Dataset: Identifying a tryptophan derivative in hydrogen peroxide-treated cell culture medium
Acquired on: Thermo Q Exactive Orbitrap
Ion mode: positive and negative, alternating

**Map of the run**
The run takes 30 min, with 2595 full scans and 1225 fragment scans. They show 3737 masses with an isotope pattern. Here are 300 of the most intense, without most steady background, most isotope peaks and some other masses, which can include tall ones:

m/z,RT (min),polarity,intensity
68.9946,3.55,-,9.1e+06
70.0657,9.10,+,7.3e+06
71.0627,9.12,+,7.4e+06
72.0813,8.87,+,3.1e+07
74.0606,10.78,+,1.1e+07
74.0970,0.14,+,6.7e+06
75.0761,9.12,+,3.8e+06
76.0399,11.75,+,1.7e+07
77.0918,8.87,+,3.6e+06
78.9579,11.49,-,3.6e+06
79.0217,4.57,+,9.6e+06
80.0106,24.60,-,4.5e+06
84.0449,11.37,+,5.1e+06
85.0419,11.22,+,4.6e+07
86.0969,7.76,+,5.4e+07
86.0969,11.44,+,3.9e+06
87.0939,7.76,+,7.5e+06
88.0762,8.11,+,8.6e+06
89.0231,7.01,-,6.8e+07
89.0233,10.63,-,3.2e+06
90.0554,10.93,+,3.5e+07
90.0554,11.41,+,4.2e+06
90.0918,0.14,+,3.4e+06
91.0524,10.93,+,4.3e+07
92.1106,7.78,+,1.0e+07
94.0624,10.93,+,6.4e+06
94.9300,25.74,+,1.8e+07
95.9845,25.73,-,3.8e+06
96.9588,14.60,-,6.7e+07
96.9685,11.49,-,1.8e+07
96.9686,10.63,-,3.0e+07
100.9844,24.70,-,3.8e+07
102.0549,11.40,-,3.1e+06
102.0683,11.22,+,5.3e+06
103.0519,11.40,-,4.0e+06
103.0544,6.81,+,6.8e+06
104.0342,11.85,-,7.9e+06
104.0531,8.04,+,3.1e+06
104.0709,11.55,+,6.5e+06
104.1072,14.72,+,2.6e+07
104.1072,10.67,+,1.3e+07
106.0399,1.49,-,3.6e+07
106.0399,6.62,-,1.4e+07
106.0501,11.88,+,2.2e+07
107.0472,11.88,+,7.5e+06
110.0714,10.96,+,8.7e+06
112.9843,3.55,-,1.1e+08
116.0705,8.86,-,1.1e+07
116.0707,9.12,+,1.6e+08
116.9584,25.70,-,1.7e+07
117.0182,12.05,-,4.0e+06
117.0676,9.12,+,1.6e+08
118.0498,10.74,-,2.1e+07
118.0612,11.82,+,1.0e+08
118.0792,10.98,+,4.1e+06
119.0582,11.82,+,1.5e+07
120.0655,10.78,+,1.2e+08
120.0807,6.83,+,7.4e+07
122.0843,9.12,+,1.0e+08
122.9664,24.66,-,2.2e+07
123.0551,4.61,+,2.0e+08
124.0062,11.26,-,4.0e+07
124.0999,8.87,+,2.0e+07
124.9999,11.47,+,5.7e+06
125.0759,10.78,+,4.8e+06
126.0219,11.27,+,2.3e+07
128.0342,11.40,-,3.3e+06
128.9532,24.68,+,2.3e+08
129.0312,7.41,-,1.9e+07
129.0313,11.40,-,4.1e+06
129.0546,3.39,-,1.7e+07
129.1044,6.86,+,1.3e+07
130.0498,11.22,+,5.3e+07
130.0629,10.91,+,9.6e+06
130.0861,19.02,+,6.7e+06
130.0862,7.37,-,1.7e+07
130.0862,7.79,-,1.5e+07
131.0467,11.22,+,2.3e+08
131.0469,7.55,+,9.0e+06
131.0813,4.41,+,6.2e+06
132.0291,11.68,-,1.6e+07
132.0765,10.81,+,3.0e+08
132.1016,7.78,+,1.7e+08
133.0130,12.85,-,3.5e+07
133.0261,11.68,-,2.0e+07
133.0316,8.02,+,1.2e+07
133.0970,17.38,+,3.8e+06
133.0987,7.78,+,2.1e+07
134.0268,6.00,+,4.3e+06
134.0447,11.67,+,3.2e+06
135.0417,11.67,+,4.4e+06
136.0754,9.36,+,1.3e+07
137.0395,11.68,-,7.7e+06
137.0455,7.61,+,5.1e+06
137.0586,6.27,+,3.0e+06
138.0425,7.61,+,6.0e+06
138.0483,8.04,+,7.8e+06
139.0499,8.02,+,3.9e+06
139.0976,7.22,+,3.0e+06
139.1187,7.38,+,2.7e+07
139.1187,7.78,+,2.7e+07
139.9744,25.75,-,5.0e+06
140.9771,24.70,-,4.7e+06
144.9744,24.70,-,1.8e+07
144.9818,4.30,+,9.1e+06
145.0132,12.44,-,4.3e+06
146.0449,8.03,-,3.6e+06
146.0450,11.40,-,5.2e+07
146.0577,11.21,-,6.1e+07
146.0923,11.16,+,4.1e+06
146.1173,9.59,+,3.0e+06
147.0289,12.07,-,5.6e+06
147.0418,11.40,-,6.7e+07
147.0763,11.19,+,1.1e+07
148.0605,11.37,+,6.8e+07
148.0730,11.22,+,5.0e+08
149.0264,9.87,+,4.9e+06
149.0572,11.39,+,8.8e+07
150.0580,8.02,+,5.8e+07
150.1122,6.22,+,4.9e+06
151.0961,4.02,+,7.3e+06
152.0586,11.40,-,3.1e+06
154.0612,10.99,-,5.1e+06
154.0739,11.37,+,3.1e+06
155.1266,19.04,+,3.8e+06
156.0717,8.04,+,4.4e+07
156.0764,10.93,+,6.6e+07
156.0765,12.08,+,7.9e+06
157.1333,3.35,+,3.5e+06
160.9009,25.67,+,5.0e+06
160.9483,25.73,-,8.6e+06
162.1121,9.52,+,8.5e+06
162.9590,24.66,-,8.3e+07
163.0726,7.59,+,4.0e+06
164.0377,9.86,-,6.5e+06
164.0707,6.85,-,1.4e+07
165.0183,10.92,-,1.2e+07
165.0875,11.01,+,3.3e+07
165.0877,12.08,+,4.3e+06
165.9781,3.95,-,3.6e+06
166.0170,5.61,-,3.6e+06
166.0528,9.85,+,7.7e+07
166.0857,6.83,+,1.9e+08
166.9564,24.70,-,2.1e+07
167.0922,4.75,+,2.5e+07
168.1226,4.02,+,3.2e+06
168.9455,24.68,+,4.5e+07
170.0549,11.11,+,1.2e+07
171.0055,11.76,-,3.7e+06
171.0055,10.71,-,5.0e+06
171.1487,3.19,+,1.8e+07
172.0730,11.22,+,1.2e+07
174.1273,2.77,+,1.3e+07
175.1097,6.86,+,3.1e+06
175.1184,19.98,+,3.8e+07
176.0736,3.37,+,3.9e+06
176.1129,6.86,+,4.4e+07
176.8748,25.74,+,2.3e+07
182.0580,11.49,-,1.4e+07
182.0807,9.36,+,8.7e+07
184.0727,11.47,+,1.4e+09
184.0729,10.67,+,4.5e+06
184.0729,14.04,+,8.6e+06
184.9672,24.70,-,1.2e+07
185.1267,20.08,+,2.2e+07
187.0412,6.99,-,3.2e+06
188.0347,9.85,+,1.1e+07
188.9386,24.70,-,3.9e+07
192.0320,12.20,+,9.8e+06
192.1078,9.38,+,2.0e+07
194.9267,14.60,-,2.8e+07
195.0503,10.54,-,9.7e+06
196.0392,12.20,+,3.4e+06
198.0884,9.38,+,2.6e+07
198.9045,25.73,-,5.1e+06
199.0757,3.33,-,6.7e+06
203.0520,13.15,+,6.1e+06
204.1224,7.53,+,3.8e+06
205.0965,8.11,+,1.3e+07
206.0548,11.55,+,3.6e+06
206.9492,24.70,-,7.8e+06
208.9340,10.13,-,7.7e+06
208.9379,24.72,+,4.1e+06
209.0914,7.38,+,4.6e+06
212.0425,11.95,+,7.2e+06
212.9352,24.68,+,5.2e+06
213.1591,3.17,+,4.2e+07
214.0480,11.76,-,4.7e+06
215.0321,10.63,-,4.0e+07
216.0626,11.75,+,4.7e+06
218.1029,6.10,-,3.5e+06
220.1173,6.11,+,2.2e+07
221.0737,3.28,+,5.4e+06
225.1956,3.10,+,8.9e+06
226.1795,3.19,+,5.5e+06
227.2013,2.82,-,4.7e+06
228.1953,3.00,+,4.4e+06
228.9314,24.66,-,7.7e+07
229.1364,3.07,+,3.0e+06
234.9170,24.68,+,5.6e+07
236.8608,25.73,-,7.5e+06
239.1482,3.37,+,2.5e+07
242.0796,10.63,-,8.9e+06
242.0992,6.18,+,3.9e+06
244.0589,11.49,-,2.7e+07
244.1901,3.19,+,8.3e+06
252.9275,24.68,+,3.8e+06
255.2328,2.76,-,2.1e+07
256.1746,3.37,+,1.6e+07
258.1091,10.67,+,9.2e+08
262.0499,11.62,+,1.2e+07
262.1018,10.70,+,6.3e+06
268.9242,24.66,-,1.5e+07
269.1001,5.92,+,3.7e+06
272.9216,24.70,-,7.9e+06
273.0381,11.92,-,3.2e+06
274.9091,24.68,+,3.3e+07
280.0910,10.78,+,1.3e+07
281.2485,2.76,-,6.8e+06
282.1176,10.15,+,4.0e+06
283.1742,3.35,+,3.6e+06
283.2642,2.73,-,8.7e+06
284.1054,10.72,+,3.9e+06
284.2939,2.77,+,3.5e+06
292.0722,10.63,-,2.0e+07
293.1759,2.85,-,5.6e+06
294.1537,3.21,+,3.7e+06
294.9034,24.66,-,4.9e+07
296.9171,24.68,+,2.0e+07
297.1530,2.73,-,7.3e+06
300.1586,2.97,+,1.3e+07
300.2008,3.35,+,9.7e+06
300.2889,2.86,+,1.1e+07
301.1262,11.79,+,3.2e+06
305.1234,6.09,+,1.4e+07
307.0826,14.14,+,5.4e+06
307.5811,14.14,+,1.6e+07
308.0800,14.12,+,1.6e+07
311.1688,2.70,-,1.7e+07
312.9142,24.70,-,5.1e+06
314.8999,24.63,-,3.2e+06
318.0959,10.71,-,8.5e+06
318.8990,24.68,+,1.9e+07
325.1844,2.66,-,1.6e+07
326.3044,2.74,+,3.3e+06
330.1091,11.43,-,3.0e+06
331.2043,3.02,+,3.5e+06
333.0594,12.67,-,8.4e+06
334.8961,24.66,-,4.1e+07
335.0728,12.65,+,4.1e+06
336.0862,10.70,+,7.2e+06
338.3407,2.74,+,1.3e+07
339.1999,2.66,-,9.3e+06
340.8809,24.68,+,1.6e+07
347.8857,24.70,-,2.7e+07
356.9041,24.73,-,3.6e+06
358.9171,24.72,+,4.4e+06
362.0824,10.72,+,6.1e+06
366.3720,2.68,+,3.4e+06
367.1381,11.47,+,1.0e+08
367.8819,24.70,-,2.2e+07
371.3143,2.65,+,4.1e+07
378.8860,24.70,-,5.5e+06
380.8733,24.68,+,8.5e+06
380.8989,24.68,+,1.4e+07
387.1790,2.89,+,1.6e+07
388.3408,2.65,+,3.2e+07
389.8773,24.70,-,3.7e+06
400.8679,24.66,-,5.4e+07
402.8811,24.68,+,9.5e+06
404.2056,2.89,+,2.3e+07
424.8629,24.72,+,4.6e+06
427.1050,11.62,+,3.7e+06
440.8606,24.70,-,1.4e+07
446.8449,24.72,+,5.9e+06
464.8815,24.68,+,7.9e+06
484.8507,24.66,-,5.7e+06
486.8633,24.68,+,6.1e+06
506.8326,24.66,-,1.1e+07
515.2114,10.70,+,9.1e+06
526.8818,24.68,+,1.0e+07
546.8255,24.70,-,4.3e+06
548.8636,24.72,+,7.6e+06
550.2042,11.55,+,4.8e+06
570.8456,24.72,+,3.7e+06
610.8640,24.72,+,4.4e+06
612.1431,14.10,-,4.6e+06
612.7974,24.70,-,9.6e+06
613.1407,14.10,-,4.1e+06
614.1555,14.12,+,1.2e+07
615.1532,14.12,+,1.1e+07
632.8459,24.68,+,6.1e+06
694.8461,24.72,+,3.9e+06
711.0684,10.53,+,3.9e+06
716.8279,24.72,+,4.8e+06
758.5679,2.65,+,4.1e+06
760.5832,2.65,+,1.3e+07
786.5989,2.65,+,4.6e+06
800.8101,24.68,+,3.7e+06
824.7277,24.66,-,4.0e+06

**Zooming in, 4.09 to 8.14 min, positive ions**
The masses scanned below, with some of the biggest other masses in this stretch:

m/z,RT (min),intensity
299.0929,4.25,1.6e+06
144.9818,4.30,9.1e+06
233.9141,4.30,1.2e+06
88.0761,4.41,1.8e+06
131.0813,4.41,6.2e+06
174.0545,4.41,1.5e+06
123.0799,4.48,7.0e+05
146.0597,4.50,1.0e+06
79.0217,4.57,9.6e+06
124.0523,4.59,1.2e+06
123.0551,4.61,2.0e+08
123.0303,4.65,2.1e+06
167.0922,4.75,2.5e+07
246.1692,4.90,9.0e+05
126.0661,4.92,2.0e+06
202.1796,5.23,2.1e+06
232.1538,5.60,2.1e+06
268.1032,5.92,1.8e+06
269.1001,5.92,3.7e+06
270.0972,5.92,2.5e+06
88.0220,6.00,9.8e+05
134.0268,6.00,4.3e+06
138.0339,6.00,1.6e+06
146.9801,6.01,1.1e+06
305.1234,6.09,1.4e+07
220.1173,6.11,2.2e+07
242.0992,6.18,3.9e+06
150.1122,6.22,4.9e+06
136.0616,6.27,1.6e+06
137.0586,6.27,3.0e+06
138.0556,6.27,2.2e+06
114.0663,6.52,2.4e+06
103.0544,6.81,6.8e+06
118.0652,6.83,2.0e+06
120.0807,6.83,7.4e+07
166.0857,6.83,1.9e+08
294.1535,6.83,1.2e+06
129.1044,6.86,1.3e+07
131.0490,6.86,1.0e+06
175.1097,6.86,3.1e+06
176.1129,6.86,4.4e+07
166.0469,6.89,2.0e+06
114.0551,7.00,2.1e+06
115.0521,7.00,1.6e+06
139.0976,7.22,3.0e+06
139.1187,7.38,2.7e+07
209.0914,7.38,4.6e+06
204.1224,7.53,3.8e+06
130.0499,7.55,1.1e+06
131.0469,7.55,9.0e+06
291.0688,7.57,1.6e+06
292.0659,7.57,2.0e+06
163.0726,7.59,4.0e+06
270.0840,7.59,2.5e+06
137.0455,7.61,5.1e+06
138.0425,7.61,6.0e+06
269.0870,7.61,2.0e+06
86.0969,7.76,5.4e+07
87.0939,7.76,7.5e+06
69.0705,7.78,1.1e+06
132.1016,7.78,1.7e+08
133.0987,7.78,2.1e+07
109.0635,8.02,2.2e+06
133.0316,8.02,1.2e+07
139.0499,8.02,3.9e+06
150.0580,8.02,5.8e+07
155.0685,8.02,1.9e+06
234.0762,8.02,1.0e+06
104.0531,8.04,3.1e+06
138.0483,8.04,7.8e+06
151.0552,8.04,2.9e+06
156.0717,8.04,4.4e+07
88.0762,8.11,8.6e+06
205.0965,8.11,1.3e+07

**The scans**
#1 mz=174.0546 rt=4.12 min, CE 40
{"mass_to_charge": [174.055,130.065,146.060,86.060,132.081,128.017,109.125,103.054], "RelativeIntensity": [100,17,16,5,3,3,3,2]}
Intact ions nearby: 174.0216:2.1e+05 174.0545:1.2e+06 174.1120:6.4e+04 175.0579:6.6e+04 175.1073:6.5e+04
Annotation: Ion formula C10H8NO2+; adduct and structure open.
Assigned peaks: 103.054 C8H7+; 130.065 C9H8N+; 146.060 C9H8NO+; 174.055 precursor

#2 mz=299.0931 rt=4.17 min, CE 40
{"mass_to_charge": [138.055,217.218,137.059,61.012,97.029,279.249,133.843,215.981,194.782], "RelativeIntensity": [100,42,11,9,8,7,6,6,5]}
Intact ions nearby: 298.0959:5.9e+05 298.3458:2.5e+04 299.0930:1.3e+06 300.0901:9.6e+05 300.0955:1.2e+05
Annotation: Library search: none. No confident formula.

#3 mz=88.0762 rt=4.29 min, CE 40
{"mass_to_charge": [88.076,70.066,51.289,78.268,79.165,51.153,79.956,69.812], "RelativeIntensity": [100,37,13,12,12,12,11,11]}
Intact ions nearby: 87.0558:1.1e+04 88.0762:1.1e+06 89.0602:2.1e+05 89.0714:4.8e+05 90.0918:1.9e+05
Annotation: Ion formula C4H10NO+; adduct and structure open.

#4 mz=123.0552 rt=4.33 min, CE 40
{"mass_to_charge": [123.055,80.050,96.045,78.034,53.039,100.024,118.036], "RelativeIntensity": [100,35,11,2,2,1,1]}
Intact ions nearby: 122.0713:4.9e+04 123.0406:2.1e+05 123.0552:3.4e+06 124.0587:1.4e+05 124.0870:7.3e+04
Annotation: [M+H]+, C6H6N2O, NC(=O)c1cccnc1, Nicotinamide [level 2] Alternative with the same formula: Isonicotinamide (NC(=O)c1ccncc1).
Assigned peaks: 53.039 C4H5+; 78.034 C5H4N+; 80.050 C5H6N+; 96.045 C5H6NO+; 123.055 precursor

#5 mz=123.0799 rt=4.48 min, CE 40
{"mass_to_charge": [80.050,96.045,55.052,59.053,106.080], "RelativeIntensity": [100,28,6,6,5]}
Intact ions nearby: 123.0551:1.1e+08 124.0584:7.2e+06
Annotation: Ion formula probably C8H11O+. The spectrum may be mixed.

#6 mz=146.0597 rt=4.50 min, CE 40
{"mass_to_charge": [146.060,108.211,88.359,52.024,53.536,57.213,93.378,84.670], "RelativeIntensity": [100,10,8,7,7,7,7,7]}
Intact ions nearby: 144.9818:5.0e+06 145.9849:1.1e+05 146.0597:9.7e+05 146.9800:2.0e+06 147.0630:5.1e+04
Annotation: This mass peaks at the same time as that of scan 1, which has this ion among its fragments, so it may be a piece formed before the scan. Going by this scan only: Ion formula C9H8NO+; adduct and structure open. May be an in-source fragment.

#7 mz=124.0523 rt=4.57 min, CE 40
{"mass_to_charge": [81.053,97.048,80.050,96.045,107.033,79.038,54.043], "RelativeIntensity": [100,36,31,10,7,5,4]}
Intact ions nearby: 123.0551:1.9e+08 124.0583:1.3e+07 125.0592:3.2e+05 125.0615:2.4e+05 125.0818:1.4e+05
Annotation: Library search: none. No confident formula. The spectrum may be mixed.

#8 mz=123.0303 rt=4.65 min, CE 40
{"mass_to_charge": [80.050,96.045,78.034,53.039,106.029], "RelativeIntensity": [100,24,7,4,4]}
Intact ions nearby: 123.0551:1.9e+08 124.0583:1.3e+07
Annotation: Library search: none. No confident formula. The spectrum may be mixed.

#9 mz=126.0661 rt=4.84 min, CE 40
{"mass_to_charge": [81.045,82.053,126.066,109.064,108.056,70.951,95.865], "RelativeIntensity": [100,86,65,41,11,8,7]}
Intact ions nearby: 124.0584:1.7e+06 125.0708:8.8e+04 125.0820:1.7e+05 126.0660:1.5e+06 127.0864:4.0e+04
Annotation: Ion formula C5H8N3O+; adduct and structure open.
Assigned peaks: 81.045 C4H5N2+; 108.056 C5H6N3+; 109.064 C5H7N3+•; 126.066 precursor

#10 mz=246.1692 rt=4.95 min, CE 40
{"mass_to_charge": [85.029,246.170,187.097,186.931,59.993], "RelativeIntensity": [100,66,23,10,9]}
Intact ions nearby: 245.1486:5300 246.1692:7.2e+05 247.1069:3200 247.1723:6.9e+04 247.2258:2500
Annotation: Ion formula C12H24NO4+; adduct and structure open. Class: Fatty Acyls.
Assigned peaks: 85.029 C4H5O2+; 187.097 C9H15O4+; 246.170 precursor

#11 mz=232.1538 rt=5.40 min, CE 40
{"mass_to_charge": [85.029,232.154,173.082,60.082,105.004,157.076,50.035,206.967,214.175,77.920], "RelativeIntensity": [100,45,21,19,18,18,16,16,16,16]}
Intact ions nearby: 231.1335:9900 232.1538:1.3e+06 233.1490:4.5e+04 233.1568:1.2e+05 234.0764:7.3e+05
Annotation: CAR 4:0, C11H21NO4, [M+H]+; acylcarnitine by its class-specific fragments. The spectrum gives chain length, not branching or attachment site.
Assigned peaks: 60.082 C3H10N+; 85.029 C4H5O2+; 173.082 C8H13O4+; 232.154 precursor

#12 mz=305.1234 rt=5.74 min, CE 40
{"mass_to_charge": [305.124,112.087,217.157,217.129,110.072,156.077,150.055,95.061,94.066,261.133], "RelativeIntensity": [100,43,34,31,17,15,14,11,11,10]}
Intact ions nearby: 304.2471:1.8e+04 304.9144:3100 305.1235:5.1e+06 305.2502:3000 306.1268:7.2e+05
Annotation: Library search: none. No confident formula.

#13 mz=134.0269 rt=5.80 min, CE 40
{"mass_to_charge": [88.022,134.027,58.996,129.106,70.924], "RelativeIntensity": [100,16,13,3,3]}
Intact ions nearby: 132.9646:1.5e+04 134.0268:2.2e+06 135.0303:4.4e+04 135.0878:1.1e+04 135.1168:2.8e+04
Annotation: C4H8NO2S+; most likely C4H7NO2S as [M+H]+. No structure assigned. Class: Carboxylic acids and derivatives.
Structure candidates for C4H7NO2S [M+H]+, most likely first: Thiazolidine-4-carboxylic acid, O=C(O)C1CSCN1: 38%; 1,3-thiazolidine-2-carboxylic acid, O=C(O)C1NCCS1: 7%; none of these: 55%
Assigned peaks: 58.996 C2H3S+; 88.022 C3H6NS+; 134.027 precursor

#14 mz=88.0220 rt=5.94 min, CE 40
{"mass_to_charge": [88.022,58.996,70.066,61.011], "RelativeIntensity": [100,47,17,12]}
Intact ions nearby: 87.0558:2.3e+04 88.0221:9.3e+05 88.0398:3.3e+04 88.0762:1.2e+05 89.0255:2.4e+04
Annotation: Elutes with scan 13, whose fragments include this mass, so it may be a piece broken off in the ion source. Without that clue: Ion formula probably C3H6NS+.
Assigned peaks: 58.996 C2H3S+; 61.011 C2H5S+; 88.022 precursor

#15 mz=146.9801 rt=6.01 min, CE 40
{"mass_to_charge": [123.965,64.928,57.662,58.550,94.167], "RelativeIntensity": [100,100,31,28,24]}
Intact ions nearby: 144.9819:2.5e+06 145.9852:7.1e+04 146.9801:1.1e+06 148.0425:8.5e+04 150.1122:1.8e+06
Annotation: Likely inorganic or metal-containing ion.

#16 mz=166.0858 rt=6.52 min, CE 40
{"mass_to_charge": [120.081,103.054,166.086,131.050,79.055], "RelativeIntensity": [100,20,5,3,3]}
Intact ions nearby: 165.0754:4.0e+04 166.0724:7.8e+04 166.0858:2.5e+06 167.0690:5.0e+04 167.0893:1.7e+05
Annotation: Level 2: Phenylalanine | C9H11NO2 | [M+H]+ | NC(Cc1ccccc1)C(=O)O.
Assigned peaks: 79.055 C6H7+; 103.054 C8H7+; 120.081 C8H10N+; 131.050 C9H7O+; 166.086 precursor

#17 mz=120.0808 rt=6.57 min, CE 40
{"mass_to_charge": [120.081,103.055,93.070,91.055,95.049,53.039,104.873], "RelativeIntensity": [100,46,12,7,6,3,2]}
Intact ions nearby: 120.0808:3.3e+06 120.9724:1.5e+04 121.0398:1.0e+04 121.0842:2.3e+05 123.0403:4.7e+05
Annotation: Appears at about the same time as scan 16, which has this ion among its fragments, so it may be a piece formed before the scan. Without that clue: Ion formula C8H10N+; adduct and structure open. May be an in-source fragment.
Assigned peaks: 53.039 C4H5+; 91.055 C7H7+; 93.070 C7H9+; 103.055 C8H7+; 120.081 precursor

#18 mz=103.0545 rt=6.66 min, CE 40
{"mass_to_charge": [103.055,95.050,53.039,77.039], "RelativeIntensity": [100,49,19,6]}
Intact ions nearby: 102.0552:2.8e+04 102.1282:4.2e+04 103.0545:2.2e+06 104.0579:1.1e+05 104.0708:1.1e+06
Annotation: Appears at about the same time as scan 16, whose fragments include this mass, so it may be a piece broken off in the ion source. Without that clue: Ion formula C8H7+; adduct and structure open.

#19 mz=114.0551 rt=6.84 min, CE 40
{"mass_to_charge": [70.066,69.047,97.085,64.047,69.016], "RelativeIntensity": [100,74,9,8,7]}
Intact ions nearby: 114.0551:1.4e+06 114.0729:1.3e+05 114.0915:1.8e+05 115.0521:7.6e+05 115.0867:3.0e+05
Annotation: Ion formula probably C5H8NO2+.
Structure candidates for C5H7NO2 [M+H]+, most likely first: 3,4-Dihydro-2H-pyrrole-5-carboxylic acid, O=C(O)C1=NCCC1: 11%; none of these: 89%
Assigned peaks: 70.066 C4H8N+

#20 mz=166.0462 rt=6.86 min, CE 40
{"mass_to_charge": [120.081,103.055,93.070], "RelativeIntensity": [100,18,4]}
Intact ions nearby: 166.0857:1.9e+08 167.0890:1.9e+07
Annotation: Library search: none. No confident formula. The spectrum may be mixed.

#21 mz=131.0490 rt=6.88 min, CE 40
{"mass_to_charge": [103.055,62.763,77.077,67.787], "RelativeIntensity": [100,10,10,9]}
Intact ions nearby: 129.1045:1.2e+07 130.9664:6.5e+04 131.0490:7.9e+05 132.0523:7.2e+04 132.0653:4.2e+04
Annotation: C9H7O+; most likely C9H6O as [M+H]+. No structure assigned. A better scan would help confirm this.
Structure candidates for C9H8O2 [M+H-H2O]+, most likely first: Cinnamic acid, O=C(O)C=Cc1ccccc1: 10%; none of these: 90%
Assigned peaks: 103.055 C8H7+

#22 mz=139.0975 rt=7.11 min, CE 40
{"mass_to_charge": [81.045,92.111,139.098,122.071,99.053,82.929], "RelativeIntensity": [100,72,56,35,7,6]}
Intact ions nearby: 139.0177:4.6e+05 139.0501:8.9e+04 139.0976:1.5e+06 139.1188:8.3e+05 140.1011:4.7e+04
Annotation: Ion formula C6H11N4+; adduct and structure open. Class: Diazines.
Assigned peaks: 81.045 C4H5N2+; 122.071 C6H8N3+; 139.098 precursor

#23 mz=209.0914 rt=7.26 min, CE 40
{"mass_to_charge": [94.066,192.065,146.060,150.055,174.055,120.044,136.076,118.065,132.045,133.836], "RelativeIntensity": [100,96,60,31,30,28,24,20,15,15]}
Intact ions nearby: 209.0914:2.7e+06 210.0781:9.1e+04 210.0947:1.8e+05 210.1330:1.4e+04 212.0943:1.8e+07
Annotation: Level 2: Kynurenine | C10H12N2O3 | [M+H]+ | Nc1ccccc1C(=O)CC(N)C(=O)O. Belongs to Organic oxygen compounds > Organooxygen compounds.
Assigned peaks: 94.066 C6H8N+ from *c1ccccc1N; 120.044 C7H6NO+ from *C(=O)c1ccccc1N; 136.076 C8H10NO+ from *CC(=O)c1ccccc1N; 146.060 C9H8NO+; 150.055 C8H8NO2+; 174.055 C10H8NO2+

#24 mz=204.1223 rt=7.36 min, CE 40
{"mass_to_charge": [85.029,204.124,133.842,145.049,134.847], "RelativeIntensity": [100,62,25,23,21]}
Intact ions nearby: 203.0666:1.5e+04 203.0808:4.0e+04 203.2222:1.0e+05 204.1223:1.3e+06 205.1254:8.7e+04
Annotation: Ion formula C9H18NO4+; adduct and structure open.
Assigned peaks: 85.029 C4H5O2+; 204.124 precursor

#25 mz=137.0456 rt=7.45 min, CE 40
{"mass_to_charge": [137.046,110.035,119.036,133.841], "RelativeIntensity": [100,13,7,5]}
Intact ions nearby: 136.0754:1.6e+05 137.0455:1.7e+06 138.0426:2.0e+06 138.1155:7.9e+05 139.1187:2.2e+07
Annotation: Likely Allopurinol, Oc1ncnc2n[nH]cc12 or a close isomer (C5H4N4O, [M+H]+). Class: Pyrazolopyrimidines.
Structure candidates for C5H4N4O [M+H]+, most likely first: Allopurinol, Oc1ncnc2n[nH]cc12: 44%; Hypoxanthine, Oc1ncnc2nc[nH]c12: 4%; none of these: 52%
Assigned peaks: 110.035 C4H4N3O+; 119.036 C5H3N4+; 137.046 precursor

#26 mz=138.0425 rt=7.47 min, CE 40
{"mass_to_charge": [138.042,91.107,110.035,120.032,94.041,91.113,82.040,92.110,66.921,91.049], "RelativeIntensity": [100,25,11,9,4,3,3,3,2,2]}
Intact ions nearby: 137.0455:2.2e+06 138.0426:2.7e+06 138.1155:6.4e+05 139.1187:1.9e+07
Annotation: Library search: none. No confident formula. Mass differences fit H2O to 120.032.

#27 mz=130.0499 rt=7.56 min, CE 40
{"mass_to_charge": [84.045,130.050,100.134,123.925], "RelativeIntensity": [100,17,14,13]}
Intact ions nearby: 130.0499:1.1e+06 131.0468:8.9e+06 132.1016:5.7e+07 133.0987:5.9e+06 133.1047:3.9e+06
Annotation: C5H8NO3+; most likely C5H7NO3 as [M+H]+. No structure assigned.
Structure candidates for C5H7NO3 [M+H]+, most likely first: Pyroglutamic acid, O=C1CCC(C(=O)O)N1: 22%; none of these: 78%
Assigned peaks: 84.045 C4H6NO+; 130.050 precursor

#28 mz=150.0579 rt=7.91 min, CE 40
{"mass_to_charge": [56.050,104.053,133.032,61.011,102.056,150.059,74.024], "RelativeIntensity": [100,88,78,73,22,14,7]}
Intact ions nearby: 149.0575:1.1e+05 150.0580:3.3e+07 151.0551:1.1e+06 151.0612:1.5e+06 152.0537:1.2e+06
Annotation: Putatively Methionine (C5H11NO2S, [M+H]+): CSCCC(N)C(=O)O.
Assigned peaks: 56.050 C3H6N+; 61.011 C2H5S+; 102.056 C4H8NO2+; 104.053 C4H10NS+; 133.032 C5H9O2S+; 150.059 precursor

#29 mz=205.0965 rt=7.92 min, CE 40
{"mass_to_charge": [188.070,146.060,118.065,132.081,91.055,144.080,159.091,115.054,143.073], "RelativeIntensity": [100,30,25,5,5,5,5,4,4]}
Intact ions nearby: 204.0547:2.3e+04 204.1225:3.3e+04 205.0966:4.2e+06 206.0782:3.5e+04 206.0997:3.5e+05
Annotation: Level 2: Tryptophan | C11H12N2O2 | [M+H]+ | NC(Cc1c[nH]c2ccccc12)C(=O)O Could also be O=C(O)CNCc1c[nH]c2ccccc12. Belongs to Organoheterocyclic compounds > Indoles and derivatives.
Assigned peaks: 91.055 C7H7+; 115.054 C9H7+; 118.065 C8H8N+; 132.081 C9H10N+; 144.080 C10H10N+; 146.060 C9H8NO+; 159.091 C10H11N2+; 188.070 C11H10NO2+

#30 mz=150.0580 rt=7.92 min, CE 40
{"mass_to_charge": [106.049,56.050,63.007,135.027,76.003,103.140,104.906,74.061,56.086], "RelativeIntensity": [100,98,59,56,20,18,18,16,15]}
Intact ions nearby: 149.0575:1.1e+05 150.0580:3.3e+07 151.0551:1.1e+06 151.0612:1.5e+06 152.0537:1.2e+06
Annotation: Ion formula C5H12NO2S+; adduct and structure open. A better scan would help confirm this. Much of the strong signal is not assigned to this ion.

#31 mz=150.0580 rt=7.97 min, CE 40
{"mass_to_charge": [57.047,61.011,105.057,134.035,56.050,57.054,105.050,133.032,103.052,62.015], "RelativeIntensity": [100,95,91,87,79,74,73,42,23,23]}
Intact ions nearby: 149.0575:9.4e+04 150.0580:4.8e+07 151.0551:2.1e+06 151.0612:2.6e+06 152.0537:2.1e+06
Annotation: Ion formula C5H12NO2S+; adduct and structure open. Much of the strong signal is not assigned to this ion.

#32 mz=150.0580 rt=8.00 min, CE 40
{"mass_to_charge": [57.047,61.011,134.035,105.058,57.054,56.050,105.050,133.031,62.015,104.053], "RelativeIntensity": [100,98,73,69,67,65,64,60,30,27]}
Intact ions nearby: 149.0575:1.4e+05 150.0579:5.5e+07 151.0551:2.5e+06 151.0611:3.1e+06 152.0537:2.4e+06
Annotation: Ion formula C5H12NO2S+; adduct and structure open. Much of the strong signal is not assigned to this ion.

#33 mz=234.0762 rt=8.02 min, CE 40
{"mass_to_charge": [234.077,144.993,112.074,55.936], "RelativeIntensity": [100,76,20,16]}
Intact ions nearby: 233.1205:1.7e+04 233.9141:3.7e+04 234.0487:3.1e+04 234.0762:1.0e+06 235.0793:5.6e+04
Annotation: Ion formula probably C7H17NNaO4S+. Class: Organic sulfonic acids and derivatives.
Assigned peaks: 112.074 C4H11NNaO+; 144.993 C3H6NaO3S+; 234.077 precursor

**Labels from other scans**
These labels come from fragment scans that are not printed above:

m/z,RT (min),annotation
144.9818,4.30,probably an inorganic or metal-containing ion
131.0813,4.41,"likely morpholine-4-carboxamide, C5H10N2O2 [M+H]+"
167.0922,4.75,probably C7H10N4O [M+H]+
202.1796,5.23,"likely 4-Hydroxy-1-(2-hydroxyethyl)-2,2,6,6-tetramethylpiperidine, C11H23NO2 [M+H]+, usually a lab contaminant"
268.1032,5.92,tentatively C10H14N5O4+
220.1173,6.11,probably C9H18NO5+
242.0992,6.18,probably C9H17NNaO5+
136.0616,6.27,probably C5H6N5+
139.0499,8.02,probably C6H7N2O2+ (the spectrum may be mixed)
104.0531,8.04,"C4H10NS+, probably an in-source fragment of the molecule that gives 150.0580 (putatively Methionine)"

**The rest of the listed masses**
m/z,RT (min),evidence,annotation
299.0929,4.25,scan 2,not assigned
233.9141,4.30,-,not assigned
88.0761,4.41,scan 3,probably C4H10NO+
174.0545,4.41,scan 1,C10H8NO2+
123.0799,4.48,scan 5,tentatively C8H11O+ (the spectrum may be mixed)
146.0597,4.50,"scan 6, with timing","C9H8NO+, probably an in-source fragment of the molecule that gives 174.0545 (C10H8NO2+)"
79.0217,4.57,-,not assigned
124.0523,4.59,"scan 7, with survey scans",probably an isotope peak of 123.0551
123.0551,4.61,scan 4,"putatively Nicotinamide or an isomer, C6H6N2O [M+H]+"
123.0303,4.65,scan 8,not assigned
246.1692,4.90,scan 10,C12H24NO4+
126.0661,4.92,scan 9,C5H8N3O+
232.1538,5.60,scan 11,"CAR 4:0, C11H21NO4 [M+H]+"
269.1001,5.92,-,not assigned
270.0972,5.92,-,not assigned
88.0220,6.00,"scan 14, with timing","C3H6NS+, probably an in-source fragment of the molecule that gives 134.0268 (C4H7NO2S)"
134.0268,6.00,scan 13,probably C4H7NO2S [M+H]+
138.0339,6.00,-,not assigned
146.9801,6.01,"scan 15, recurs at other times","probably an inorganic or metal-containing ion (perhaps background, or a peak's tail)"
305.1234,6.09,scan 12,not assigned
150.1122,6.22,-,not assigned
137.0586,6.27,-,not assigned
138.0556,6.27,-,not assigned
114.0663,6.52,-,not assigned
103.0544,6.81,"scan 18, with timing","C8H7+, probably an in-source fragment of the molecule that gives 166.0857 (putatively Phenylalanine)"
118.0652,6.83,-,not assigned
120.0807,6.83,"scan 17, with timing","C8H10N+, probably an in-source fragment of the molecule that gives 166.0857 (putatively Phenylalanine)"
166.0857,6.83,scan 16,"putatively Phenylalanine, C9H11NO2 [M+H]+"
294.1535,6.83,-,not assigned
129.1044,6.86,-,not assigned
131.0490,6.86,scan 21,probably C9H6O [M+H]+
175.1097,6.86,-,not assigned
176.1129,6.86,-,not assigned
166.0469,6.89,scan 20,not assigned
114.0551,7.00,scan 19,tentatively C5H8NO2+
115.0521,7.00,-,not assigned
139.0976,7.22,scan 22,C6H11N4+
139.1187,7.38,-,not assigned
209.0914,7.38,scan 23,"putatively Kynurenine, C10H12N2O3 [M+H]+"
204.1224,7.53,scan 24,C9H18NO4+
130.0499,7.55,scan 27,probably C5H7NO3 [M+H]+
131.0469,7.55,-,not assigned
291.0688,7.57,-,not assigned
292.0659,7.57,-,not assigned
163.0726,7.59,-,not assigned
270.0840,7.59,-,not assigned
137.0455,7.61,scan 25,"likely Allopurinol or an isomer, C5H4N4O [M+H]+"
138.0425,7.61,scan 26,not assigned
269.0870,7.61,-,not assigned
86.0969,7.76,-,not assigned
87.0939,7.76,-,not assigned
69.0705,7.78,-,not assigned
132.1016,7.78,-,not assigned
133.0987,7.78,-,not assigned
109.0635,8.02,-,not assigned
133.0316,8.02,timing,probably [M+H-NH3]+ of the molecule that gives 150.0580 (putatively Methionine)
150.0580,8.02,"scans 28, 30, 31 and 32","putatively Methionine, C5H11NO2S [M+H]+"
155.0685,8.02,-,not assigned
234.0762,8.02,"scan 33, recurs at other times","tentatively C7H17NNaO4S+ (perhaps background, or a peak's tail)"
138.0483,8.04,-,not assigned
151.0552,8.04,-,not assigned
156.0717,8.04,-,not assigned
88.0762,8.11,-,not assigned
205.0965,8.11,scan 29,"putatively Tryptophan or an isomer, C11H12N2O2 [M+H]+"

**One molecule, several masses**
- At 6.00 min, 2 masses probably come from one molecule, C4H7NO2S: 134.0268 [M+H]+ and 88.0220 fragment.
- At 6.83 min, 3 masses probably come from one molecule, putatively Phenylalanine (C9H11NO2): 166.0857 [M+H]+, 103.0544 fragment and 120.0807 fragment.
- At 8.02 min, 3 masses probably come from one molecule, putatively Methionine (C5H11NO2S): 150.0580 [M+H]+, 133.0316 [M+H-NH3]+ and 104.0531 fragment.